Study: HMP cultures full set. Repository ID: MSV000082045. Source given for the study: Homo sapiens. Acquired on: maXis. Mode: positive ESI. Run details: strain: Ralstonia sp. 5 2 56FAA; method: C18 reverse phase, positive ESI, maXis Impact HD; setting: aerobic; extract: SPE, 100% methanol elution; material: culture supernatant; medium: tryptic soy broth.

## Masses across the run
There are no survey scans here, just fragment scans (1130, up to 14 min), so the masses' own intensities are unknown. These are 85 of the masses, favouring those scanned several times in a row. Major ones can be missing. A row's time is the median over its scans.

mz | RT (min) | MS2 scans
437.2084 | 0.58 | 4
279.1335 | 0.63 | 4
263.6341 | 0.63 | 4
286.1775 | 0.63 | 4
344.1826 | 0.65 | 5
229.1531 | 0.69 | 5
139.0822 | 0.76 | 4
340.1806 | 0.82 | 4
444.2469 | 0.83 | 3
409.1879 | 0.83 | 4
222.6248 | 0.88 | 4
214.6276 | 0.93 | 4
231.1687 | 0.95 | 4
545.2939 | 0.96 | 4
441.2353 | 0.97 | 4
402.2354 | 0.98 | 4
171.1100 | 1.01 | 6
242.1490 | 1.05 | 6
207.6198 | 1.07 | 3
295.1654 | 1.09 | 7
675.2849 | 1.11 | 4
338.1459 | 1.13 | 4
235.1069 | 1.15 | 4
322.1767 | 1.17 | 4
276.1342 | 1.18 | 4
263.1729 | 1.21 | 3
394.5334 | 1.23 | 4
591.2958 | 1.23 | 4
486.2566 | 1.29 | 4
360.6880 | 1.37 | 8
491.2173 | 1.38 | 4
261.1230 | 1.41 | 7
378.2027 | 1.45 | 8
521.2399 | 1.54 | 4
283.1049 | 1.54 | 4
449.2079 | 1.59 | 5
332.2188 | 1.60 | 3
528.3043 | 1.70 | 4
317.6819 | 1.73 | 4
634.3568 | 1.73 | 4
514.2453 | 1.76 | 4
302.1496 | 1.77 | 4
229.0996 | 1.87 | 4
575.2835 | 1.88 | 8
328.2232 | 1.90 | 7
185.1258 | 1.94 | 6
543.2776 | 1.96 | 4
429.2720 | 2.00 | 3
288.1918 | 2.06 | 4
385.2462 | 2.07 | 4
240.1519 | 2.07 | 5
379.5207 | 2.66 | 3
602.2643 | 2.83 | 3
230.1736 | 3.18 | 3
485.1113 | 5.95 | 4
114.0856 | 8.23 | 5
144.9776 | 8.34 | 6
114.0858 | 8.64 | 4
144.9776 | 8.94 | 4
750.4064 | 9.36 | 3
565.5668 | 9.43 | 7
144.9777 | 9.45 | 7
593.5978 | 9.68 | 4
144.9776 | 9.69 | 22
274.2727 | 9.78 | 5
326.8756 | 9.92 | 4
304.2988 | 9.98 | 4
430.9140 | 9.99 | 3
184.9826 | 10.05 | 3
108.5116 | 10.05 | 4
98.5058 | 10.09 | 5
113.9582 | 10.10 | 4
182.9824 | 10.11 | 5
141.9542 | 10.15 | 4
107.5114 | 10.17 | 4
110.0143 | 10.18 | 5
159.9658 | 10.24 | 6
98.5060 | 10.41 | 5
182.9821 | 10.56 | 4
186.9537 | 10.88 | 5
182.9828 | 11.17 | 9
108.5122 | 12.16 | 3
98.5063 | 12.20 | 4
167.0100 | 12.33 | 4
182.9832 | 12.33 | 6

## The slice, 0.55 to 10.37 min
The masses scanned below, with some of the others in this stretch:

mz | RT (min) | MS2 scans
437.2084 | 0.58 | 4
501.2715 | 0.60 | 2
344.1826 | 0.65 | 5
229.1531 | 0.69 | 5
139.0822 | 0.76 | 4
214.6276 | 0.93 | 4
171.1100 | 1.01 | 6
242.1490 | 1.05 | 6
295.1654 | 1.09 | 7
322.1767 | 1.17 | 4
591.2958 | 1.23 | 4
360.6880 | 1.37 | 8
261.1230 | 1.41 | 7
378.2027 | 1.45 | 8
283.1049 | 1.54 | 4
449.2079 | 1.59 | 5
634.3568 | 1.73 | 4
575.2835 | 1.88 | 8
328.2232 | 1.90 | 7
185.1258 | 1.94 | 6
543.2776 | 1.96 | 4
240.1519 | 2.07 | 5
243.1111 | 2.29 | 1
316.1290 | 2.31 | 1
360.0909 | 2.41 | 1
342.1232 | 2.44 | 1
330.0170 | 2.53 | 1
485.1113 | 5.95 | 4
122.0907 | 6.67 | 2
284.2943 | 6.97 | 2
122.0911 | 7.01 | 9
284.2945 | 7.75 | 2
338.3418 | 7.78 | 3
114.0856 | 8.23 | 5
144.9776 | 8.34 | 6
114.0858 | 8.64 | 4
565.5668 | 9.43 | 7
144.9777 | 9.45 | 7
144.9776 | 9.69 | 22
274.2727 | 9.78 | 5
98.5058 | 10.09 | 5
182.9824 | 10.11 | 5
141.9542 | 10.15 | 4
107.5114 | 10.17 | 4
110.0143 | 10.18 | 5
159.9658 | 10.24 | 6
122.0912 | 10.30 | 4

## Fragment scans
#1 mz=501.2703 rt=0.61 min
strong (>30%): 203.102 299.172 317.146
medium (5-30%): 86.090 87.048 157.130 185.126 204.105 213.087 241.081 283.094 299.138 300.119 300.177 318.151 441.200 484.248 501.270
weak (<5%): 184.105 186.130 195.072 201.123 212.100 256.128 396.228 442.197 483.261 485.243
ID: Likely formula C21H36N6O8 ([M+H]+, ion C21H37N6O8+). (p = 0.98).
Assigned peaks:
  m/z 501.270 C21H37N6O8+ precursor
  m/z 441.200 C19H29N4O8+ (C2H8N2 lost)
  m/z 300.119 C12H18N3O6+
  m/z 283.094 C12H15N2O6+
  m/z 256.128 C11H18N3O4+
  m/z 203.102 C8H15N2O4+

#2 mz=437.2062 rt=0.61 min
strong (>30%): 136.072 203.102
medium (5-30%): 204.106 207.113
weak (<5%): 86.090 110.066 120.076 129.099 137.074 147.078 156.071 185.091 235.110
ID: Likely formula C20H28N4O7 ([M+H]+, ion C20H29N4O7+). (p = 0.93).
Assigned peaks:
  m/z 235.110 C17H15O+
  m/z 207.113 C11H15N2O2+
  m/z 203.102 C8H15N2O4+
  m/z 136.072 C3H10N3O3+
Structure candidates for C20H28N4O7 [M+H]+, most likely first:
  CC(N)C(=O)NC(Cc1ccc(O)cc1)C(=O)N1CCCC1C(=O)NC(CO)C(=O)O (in silico): 0.21
  not listed: 0.79

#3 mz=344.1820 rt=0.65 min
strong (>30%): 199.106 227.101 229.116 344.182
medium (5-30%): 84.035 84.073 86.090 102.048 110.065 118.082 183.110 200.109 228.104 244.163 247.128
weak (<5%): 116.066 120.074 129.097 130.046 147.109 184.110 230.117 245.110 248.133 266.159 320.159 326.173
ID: Likely formula C15H25N3O6 ([M+H]+, ion C15H26N3O6+). (p = 0.97).
Assigned peaks:
  m/z 344.182 C15H26N3O6+ precursor
  m/z 247.128 C10H19N2O5+ (C5H7NO lost)
  m/z 229.116 C10H17N2O4+
  m/z 227.101 C10H15N2O4+
  m/z 199.106 C9H15N2O3+
Structure candidates for C15H25N3O6 [M+H]+, most likely first:
  Pro-Glu-Val, CC(C)C(NC(=O)C(CCC(=O)O)NC(=O)C1CCCN1)C(=O)O: 0.10
  not listed: 0.90

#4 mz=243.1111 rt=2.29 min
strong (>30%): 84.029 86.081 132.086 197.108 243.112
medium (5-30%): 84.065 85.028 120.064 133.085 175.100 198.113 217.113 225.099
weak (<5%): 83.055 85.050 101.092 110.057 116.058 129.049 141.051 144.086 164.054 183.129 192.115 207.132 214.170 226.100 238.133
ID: Low-mass fragments fit 120.064 C4H10NO3+, 85.028 C4H5O2+.

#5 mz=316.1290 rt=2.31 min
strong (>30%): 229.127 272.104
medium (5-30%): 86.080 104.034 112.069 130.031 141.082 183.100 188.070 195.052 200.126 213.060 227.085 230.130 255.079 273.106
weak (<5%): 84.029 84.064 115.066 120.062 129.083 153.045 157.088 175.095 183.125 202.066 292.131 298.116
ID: Best ion formula, uncertain: C16H18N3O4+.

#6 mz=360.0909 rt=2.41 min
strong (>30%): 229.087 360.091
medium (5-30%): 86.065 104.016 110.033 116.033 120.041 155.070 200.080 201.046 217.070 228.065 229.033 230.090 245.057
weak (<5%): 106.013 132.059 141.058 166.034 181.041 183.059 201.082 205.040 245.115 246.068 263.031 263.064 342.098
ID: Low-mass fragments fit 116.033 C4H6NO3+, 110.033 C4H4N3O+.

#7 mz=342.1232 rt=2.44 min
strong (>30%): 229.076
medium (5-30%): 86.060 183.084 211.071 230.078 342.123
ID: Low-mass fragments fit 86.060 C4H8NO+.

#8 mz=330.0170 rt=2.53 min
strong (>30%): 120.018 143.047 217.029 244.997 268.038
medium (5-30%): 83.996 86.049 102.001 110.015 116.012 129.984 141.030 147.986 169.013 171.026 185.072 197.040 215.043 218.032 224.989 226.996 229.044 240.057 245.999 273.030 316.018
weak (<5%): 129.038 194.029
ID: Formula candidates: C12H13NO6PS+ 0.08.

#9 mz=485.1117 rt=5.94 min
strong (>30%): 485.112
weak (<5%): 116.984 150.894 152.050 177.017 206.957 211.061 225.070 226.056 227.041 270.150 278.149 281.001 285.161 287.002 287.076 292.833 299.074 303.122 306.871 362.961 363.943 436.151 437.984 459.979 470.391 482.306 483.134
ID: Best ion formula, uncertain: C23H21F3N2NaO3S+. This ion alone may not settle the call. (p = 0.80).
Assigned peaks:
  m/z 485.112 C23H21F3N2NaO3S+ precursor
  m/z 278.149 C17H21NNaO+

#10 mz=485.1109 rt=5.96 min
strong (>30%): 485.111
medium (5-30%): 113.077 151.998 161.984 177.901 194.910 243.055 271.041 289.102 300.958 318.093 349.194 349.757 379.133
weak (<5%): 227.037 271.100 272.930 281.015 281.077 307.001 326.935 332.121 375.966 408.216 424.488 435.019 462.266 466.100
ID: Best ion formula, uncertain: C23H21F3N2NaO3S+. This ion alone may not settle the call. (p = 0.75).
Assigned peaks:
  m/z 485.111 C23H21F3N2NaO3S+ precursor
  m/z 271.100 C14H14F2N2Na+
  m/z 151.998 C4H4F2NOS+
  m/z 113.077 C7H10F+

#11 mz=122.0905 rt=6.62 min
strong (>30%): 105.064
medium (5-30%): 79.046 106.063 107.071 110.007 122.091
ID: Mass differences fit NH3 to 105.064.

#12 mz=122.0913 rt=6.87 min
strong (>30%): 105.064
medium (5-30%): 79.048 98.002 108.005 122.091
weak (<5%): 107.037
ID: Best ion formula, uncertain: C3H12N3O2+. A better scan would help confirm this.

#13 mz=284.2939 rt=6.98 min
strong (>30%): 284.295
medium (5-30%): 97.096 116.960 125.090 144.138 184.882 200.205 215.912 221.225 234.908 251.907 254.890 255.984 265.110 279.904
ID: Best ion formula, uncertain: C18H38NO+.

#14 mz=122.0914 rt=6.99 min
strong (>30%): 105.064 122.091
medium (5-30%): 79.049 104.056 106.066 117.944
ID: Likely formula C3H11N3O2 ([M+H]+, ion C3H12N3O2+). A better scan would help confirm this. (p = 0.83).
Assigned peaks:
  m/z 122.091 C3H12N3O2+ precursor
  m/z 105.064 C3H9N2O2+ (NH3 lost)

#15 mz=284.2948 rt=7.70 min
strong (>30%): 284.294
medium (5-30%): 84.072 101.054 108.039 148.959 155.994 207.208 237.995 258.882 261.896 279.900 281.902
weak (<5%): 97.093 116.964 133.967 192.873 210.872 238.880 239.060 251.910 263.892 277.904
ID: Best ion formula, uncertain: C18H38NO+.

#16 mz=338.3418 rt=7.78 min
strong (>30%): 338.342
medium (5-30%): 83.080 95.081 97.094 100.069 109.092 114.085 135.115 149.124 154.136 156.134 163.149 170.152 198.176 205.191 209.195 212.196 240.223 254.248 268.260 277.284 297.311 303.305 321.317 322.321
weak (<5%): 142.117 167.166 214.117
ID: The ion is C22H44NO+. A better scan would help confirm this.

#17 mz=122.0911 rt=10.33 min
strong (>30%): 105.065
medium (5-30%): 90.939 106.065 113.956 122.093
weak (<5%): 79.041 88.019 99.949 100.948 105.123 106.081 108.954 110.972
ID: Mass differences fit NH3 to 105.065. Low-mass fragments fit 105.065 C3H9N2O2+.

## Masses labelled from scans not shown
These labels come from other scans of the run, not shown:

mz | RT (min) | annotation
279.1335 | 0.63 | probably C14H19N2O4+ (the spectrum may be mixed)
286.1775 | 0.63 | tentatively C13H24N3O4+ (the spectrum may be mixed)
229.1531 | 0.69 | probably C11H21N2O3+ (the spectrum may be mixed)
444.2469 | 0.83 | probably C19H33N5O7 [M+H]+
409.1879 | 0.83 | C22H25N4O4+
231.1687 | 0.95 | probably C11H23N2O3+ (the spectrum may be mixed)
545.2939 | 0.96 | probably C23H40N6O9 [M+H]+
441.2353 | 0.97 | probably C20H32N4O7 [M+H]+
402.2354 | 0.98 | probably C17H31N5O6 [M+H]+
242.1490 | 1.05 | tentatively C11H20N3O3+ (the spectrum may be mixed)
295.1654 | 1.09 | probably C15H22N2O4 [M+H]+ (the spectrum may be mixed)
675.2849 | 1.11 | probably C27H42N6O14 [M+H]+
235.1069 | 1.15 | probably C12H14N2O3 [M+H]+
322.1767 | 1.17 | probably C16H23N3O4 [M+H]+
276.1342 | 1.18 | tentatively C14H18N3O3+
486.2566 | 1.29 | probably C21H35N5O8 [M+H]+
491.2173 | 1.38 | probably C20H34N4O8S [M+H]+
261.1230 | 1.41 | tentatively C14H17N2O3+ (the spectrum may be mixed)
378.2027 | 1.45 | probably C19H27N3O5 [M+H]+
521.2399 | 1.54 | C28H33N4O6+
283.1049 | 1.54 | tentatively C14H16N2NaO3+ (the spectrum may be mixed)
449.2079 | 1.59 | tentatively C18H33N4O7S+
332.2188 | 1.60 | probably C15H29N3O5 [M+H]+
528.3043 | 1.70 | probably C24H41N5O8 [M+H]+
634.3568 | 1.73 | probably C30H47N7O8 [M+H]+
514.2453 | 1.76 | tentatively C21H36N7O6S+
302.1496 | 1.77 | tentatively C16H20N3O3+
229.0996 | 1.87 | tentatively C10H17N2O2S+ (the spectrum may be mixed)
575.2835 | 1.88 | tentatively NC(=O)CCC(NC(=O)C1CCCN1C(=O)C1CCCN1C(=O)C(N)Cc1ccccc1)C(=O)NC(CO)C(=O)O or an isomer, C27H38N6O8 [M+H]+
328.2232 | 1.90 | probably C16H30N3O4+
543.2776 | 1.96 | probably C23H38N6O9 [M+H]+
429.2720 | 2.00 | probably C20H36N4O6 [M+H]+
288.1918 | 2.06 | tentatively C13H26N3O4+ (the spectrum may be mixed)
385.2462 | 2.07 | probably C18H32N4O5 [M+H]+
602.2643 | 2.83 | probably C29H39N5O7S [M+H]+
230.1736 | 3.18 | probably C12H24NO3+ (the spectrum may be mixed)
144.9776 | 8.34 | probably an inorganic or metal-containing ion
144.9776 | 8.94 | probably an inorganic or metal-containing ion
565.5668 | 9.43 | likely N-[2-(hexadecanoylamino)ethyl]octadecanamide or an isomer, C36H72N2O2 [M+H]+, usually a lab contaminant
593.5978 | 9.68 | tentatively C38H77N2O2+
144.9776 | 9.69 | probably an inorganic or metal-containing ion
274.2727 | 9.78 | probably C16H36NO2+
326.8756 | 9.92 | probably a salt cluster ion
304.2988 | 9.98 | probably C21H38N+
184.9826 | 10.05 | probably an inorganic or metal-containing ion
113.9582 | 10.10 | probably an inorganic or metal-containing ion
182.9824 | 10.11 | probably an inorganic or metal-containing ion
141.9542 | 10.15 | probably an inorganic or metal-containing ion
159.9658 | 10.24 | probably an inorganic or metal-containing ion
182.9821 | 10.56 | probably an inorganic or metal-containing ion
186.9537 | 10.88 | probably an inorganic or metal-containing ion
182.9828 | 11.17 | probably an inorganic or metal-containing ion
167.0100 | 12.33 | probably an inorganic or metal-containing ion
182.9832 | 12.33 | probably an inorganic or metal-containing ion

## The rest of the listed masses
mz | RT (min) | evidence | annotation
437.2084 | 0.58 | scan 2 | probably C20H28N4O7 [M+H]+
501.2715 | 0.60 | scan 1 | probably C21H36N6O8 [M+H]+
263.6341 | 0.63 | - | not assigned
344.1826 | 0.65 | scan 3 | probably C15H25N3O6 [M+H]+
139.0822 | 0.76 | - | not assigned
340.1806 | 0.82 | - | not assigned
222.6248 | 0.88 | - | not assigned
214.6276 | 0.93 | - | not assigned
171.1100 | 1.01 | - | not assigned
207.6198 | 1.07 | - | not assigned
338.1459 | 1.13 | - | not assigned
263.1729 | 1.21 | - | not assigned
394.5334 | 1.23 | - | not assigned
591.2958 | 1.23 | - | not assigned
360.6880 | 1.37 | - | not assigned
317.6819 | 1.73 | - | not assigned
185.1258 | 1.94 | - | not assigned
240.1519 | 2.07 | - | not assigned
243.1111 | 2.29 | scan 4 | not assigned
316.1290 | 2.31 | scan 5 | tentatively C16H18N3O4+
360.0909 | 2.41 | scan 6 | not assigned
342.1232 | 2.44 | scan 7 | not assigned
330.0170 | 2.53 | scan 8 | not assigned
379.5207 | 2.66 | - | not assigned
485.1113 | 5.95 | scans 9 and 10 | tentatively C23H21F3N2NaO3S+
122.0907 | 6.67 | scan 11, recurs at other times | not assigned (perhaps background, or a peak's tail)
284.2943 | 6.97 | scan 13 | tentatively C18H38NO+
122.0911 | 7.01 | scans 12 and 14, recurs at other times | probably C3H11N3O2 [M+H]+ (perhaps background, or a peak's tail)
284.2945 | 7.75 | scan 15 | tentatively C18H38NO+
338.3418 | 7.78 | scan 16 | probably C22H44NO+
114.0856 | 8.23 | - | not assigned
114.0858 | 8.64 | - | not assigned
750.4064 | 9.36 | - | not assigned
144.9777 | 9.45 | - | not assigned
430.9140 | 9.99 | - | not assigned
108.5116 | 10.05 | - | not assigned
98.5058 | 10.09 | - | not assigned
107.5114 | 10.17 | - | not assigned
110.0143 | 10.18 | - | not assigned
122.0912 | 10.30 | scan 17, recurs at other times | not assigned (perhaps background, or a peak's tail)
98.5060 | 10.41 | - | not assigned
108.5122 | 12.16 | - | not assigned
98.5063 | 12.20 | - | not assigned